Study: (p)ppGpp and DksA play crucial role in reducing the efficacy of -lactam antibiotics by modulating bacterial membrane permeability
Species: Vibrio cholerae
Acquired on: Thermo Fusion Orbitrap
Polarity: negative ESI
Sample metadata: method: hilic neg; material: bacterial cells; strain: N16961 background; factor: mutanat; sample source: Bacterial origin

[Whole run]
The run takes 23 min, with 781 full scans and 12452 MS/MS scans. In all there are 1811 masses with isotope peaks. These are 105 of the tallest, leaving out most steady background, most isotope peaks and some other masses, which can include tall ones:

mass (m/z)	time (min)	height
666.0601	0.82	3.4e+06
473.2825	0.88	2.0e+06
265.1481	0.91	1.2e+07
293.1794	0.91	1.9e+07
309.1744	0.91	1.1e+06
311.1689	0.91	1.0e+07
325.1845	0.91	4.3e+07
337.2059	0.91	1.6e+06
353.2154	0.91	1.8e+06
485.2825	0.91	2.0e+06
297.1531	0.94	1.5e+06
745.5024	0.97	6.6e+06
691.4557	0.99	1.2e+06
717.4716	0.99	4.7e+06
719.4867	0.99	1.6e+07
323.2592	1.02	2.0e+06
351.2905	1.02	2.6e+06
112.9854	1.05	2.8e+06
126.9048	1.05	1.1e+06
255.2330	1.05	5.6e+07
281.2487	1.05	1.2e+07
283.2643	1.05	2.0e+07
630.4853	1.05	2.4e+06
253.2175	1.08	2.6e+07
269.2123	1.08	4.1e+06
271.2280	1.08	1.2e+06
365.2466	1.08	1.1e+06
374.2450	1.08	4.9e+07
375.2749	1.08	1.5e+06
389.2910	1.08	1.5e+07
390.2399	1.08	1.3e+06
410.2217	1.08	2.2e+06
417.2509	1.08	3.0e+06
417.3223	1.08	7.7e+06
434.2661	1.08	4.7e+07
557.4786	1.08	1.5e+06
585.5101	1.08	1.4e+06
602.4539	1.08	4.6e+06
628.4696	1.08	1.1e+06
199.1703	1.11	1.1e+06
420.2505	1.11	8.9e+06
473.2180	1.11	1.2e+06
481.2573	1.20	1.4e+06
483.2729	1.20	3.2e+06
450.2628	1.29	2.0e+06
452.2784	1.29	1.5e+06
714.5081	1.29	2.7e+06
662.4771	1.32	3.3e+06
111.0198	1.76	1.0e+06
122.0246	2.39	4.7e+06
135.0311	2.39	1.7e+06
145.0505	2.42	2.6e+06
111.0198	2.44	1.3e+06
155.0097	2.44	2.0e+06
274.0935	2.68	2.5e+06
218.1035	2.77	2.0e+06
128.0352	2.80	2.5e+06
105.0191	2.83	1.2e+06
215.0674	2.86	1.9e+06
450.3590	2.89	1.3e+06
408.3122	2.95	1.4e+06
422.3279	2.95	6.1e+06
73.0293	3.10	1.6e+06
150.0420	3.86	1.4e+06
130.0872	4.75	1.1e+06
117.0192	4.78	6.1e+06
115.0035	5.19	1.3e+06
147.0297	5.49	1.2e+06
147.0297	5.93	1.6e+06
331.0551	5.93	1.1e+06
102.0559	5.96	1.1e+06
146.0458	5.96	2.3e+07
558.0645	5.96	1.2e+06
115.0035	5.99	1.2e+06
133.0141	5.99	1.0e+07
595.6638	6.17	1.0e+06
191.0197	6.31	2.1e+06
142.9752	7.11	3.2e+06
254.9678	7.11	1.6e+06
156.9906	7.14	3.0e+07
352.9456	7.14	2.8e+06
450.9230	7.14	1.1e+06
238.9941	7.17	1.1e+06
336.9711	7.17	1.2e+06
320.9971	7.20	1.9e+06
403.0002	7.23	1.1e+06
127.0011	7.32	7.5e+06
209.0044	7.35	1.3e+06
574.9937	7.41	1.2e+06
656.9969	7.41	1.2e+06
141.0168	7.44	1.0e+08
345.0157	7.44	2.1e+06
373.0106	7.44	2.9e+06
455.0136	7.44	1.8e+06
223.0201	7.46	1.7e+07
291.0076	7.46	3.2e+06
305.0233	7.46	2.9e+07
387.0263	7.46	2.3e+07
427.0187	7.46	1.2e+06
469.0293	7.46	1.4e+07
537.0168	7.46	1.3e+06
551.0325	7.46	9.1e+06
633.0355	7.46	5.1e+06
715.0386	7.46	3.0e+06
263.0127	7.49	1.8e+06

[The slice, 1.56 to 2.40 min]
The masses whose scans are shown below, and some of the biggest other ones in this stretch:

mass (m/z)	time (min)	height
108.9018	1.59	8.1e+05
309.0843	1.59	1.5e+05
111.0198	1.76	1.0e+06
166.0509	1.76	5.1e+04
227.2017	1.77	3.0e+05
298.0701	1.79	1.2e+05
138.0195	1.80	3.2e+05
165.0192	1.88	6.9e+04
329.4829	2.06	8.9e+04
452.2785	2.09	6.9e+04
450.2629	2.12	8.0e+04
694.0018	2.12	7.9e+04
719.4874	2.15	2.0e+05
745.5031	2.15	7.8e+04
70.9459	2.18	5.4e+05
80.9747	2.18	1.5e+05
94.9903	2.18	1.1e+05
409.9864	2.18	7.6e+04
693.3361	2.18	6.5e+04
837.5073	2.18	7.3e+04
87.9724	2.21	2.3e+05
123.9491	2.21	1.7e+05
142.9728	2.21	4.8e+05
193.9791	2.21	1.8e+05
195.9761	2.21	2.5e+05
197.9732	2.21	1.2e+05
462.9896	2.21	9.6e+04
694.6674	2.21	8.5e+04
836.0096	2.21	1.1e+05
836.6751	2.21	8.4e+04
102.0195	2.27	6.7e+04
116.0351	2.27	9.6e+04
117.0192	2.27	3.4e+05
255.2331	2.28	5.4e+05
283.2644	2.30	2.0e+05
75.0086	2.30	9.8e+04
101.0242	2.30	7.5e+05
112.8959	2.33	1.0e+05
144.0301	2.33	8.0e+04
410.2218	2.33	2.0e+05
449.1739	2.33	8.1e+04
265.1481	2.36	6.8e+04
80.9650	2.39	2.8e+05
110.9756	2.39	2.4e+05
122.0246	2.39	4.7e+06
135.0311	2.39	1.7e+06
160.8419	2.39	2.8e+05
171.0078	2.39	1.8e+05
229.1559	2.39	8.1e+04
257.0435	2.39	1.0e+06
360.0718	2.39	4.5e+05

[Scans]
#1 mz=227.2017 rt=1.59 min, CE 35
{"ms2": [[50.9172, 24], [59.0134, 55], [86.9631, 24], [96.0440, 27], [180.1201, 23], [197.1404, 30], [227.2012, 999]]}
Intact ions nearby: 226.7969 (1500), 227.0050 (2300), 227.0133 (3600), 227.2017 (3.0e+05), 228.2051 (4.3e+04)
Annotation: Composition C14H27O2-; not identified further. May be an in-source fragment.

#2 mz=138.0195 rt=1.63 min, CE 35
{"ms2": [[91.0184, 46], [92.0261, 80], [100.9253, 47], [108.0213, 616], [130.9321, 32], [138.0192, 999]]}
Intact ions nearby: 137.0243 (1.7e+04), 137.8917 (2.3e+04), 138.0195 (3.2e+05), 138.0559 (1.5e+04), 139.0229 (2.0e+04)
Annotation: [M-H]- of C6H5NO3; best candidate, uncertain: 4-Nitrophenol, O=[N+]([O-])c1ccc(O)cc1.

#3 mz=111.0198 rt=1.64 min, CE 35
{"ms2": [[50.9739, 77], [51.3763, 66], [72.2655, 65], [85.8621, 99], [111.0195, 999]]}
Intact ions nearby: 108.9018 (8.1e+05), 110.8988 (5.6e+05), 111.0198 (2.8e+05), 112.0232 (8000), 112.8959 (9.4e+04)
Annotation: Composition C4H3N2O2-; not identified further. A better scan would help confirm this. The spectrum may be mixed.

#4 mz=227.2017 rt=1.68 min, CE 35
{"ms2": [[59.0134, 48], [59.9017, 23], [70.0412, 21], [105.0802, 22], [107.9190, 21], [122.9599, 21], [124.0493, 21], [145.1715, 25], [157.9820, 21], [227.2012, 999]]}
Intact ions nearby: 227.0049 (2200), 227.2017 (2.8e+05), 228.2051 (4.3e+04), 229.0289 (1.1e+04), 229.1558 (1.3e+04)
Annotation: Composition C14H27O2-; not identified further. May be an in-source fragment.

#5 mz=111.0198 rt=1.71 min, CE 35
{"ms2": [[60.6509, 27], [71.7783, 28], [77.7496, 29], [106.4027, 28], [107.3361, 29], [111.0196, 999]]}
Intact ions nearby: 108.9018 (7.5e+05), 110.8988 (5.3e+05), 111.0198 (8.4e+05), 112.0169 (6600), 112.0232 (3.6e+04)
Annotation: Composition C4H3N2O2-; not identified further. A better scan would help confirm this.

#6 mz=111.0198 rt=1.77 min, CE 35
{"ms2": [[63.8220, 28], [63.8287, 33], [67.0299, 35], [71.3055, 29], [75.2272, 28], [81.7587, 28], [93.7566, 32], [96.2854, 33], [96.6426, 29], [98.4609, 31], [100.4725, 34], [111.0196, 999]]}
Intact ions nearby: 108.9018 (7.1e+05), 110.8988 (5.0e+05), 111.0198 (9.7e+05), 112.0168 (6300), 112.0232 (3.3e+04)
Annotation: Composition C4H3N2O2-; not identified further. A better scan would help confirm this.

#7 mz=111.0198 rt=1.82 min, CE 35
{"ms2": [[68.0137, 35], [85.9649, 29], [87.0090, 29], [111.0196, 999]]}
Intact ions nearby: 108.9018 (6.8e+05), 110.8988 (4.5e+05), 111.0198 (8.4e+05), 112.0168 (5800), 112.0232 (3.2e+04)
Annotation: Composition C4H3N2O2-; not identified further. A better scan would help confirm this.

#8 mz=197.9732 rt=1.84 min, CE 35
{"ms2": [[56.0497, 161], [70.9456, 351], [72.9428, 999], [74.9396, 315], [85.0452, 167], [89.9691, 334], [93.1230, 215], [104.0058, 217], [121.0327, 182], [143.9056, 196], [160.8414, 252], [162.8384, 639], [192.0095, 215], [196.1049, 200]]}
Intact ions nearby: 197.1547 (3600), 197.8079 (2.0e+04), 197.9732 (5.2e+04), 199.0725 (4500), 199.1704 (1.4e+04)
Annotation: Likely inorganic or metal-containing ion. (p = 0.80)

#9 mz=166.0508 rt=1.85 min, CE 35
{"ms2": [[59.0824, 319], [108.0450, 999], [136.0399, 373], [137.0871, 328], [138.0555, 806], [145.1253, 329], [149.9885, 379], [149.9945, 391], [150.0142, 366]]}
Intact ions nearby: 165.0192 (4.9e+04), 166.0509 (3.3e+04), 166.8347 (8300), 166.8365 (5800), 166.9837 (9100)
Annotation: Likely formula C8H9NO3 ([M-H]-, ion C8H8NO3-). (p = 0.99).
Peak assignments:
- 108.0450 C6H6NO-
- 136.0399 C7H6NO2-
- 138.0555 C7H8NO2-
Structure candidates for C8H9NO3 [M-H]-, most likely first:
- Pyridoxal, Cc1ncc(CO)c(C=O)c1O 0.49
- Isopyridoxal, Cc1ncc(C=O)c(CO)c1O 0.12
- 3-hydroxy-5-(hydroxymethyl)-4-methylpyridine-2-carbaldehyde, Cc1c(CO)cnc(C=O)c1O 0.04
- something else 0.35

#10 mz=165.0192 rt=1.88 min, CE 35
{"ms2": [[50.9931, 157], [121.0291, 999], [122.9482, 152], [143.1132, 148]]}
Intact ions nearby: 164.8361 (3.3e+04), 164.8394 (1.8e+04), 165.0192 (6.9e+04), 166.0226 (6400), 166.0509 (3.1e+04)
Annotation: Likely formula C8H6O4 ([M-H]-, ion C8H5O4-). (p = 0.97).
Peak assignments:
- 121.0291 C7H5O2-

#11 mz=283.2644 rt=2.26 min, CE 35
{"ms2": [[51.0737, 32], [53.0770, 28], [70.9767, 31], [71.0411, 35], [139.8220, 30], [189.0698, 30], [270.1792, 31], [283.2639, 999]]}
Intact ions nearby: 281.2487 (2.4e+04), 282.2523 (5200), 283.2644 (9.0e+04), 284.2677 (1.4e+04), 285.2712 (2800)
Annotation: Ion formula probably C18H35O2-.

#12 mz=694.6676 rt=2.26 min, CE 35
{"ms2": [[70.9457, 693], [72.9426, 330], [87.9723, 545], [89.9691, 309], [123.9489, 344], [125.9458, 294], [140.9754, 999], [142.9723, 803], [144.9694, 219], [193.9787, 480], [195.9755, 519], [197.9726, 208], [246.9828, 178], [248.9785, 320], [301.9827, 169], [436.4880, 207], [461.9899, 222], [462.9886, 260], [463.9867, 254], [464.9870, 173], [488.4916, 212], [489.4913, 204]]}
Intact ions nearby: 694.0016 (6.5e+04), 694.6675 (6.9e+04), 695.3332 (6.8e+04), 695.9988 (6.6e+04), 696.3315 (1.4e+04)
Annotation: Likely inorganic or metal-containing ion. (p = 0.80) The spectrum may be mixed.

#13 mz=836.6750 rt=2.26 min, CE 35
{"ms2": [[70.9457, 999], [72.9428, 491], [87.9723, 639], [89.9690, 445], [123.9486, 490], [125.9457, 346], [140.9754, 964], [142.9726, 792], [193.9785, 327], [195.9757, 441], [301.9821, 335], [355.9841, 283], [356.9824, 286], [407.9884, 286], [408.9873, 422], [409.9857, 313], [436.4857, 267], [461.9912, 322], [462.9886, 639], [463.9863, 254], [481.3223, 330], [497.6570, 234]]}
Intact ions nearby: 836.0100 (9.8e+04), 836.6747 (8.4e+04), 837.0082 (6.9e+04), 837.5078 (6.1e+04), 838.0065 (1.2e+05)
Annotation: Likely multiply charged ion. Another ion of the same compound would help confirm this. (p = 0.90) The spectrum may be mixed.

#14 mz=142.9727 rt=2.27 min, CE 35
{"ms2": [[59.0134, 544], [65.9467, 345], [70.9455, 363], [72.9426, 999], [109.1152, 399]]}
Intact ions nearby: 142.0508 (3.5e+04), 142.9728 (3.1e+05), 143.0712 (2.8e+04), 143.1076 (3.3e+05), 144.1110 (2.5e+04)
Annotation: Likely inorganic or metal-containing ion. (p = 0.65) The spectrum may be mixed.

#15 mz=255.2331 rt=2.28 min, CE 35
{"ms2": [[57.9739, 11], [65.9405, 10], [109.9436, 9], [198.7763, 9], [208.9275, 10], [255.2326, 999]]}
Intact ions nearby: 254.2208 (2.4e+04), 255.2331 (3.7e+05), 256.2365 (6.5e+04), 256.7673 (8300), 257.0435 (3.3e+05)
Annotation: Ion formula probably C16H31O2-.

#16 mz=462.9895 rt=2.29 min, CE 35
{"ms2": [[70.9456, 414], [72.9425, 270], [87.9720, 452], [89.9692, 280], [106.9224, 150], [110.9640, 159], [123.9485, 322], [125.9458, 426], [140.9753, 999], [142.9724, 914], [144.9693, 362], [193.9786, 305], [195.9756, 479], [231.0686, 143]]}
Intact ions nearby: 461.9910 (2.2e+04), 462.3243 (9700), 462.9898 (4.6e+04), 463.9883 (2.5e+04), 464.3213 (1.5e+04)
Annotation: Likely inorganic or metal-containing ion. (p = 0.80)

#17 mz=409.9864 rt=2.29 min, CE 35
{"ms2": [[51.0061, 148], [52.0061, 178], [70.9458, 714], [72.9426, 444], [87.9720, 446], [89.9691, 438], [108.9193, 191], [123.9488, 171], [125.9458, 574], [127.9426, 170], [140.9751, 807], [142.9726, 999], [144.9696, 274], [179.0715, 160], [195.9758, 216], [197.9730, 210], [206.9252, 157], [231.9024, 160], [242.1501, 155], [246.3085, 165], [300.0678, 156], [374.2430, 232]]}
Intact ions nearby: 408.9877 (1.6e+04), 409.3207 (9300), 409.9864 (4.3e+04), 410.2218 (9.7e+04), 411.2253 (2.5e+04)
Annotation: Likely inorganic or metal-containing ion. (p = 0.80) The spectrum may be mixed.

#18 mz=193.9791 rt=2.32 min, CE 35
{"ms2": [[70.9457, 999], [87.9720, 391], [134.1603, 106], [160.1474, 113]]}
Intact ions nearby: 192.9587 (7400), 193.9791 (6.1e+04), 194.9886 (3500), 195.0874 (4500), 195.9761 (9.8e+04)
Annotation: Likely inorganic or metal-containing ion. (p = 0.65)

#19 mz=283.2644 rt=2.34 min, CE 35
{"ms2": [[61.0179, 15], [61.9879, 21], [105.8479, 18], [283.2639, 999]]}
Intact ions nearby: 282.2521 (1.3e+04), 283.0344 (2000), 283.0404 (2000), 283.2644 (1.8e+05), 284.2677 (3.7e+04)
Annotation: Ion formula probably C18H35O2-.

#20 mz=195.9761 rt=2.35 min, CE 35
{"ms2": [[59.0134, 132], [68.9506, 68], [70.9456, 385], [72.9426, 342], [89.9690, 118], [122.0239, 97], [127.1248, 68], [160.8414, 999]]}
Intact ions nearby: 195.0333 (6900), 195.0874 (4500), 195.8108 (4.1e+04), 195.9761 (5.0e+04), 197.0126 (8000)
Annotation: Likely inorganic or metal-containing ion. A better scan would help confirm this. (p = 0.78)

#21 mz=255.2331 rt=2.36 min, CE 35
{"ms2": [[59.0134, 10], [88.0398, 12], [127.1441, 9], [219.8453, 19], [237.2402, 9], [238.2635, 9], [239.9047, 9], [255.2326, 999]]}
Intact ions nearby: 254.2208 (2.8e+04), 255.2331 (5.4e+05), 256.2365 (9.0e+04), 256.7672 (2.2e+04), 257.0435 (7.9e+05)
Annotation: Composition C16H31O2-; not identified further. A better scan would help confirm this.

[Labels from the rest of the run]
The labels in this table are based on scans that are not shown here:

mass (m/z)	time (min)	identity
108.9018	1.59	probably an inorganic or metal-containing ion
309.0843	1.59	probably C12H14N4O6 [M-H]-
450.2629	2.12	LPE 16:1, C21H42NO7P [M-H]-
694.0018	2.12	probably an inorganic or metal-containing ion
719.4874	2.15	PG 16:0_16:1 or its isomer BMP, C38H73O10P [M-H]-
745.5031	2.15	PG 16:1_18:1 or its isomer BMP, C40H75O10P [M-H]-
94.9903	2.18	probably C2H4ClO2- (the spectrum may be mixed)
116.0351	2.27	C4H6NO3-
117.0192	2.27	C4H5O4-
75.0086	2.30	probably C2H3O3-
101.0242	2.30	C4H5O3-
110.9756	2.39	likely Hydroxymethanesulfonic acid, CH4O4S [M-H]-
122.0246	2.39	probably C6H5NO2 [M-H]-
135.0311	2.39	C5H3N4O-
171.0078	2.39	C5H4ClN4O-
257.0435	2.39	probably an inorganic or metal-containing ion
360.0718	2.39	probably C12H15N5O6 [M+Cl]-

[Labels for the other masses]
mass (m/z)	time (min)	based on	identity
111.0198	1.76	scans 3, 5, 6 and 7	probably C4H3N2O2- (the spectrum may be mixed)
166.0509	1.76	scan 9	probably C8H9NO3 [M-H]-
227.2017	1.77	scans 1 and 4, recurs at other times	probably C14H27O2- (perhaps background, or a peak's tail)
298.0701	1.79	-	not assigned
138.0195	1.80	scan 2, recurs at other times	tentatively 4-Nitrophenol, C6H5NO3 [M-H]-, usually a lab contaminant (perhaps background, or a peak's tail)
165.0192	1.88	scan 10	probably C8H6O4 [M-H]-
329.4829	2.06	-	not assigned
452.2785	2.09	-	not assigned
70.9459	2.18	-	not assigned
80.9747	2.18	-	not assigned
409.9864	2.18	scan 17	probably an inorganic or metal-containing ion
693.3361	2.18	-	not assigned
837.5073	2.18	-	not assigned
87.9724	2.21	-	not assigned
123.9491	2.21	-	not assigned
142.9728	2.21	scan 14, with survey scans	probably an isotope peak of 140.9757
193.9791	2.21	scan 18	probably an inorganic or metal-containing ion
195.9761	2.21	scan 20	probably an inorganic or metal-containing ion
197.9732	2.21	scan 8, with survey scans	probably an isotope peak of 195.9761
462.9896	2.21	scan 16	probably an inorganic or metal-containing ion
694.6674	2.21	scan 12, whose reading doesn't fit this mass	not assigned
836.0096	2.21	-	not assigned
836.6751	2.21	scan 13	probably a multiply charged ion
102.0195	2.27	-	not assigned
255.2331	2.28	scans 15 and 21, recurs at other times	tentatively C16H31O2- (perhaps background, or a peak's tail)
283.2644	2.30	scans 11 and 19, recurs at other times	tentatively C18H35O2- (perhaps background, or a peak's tail)
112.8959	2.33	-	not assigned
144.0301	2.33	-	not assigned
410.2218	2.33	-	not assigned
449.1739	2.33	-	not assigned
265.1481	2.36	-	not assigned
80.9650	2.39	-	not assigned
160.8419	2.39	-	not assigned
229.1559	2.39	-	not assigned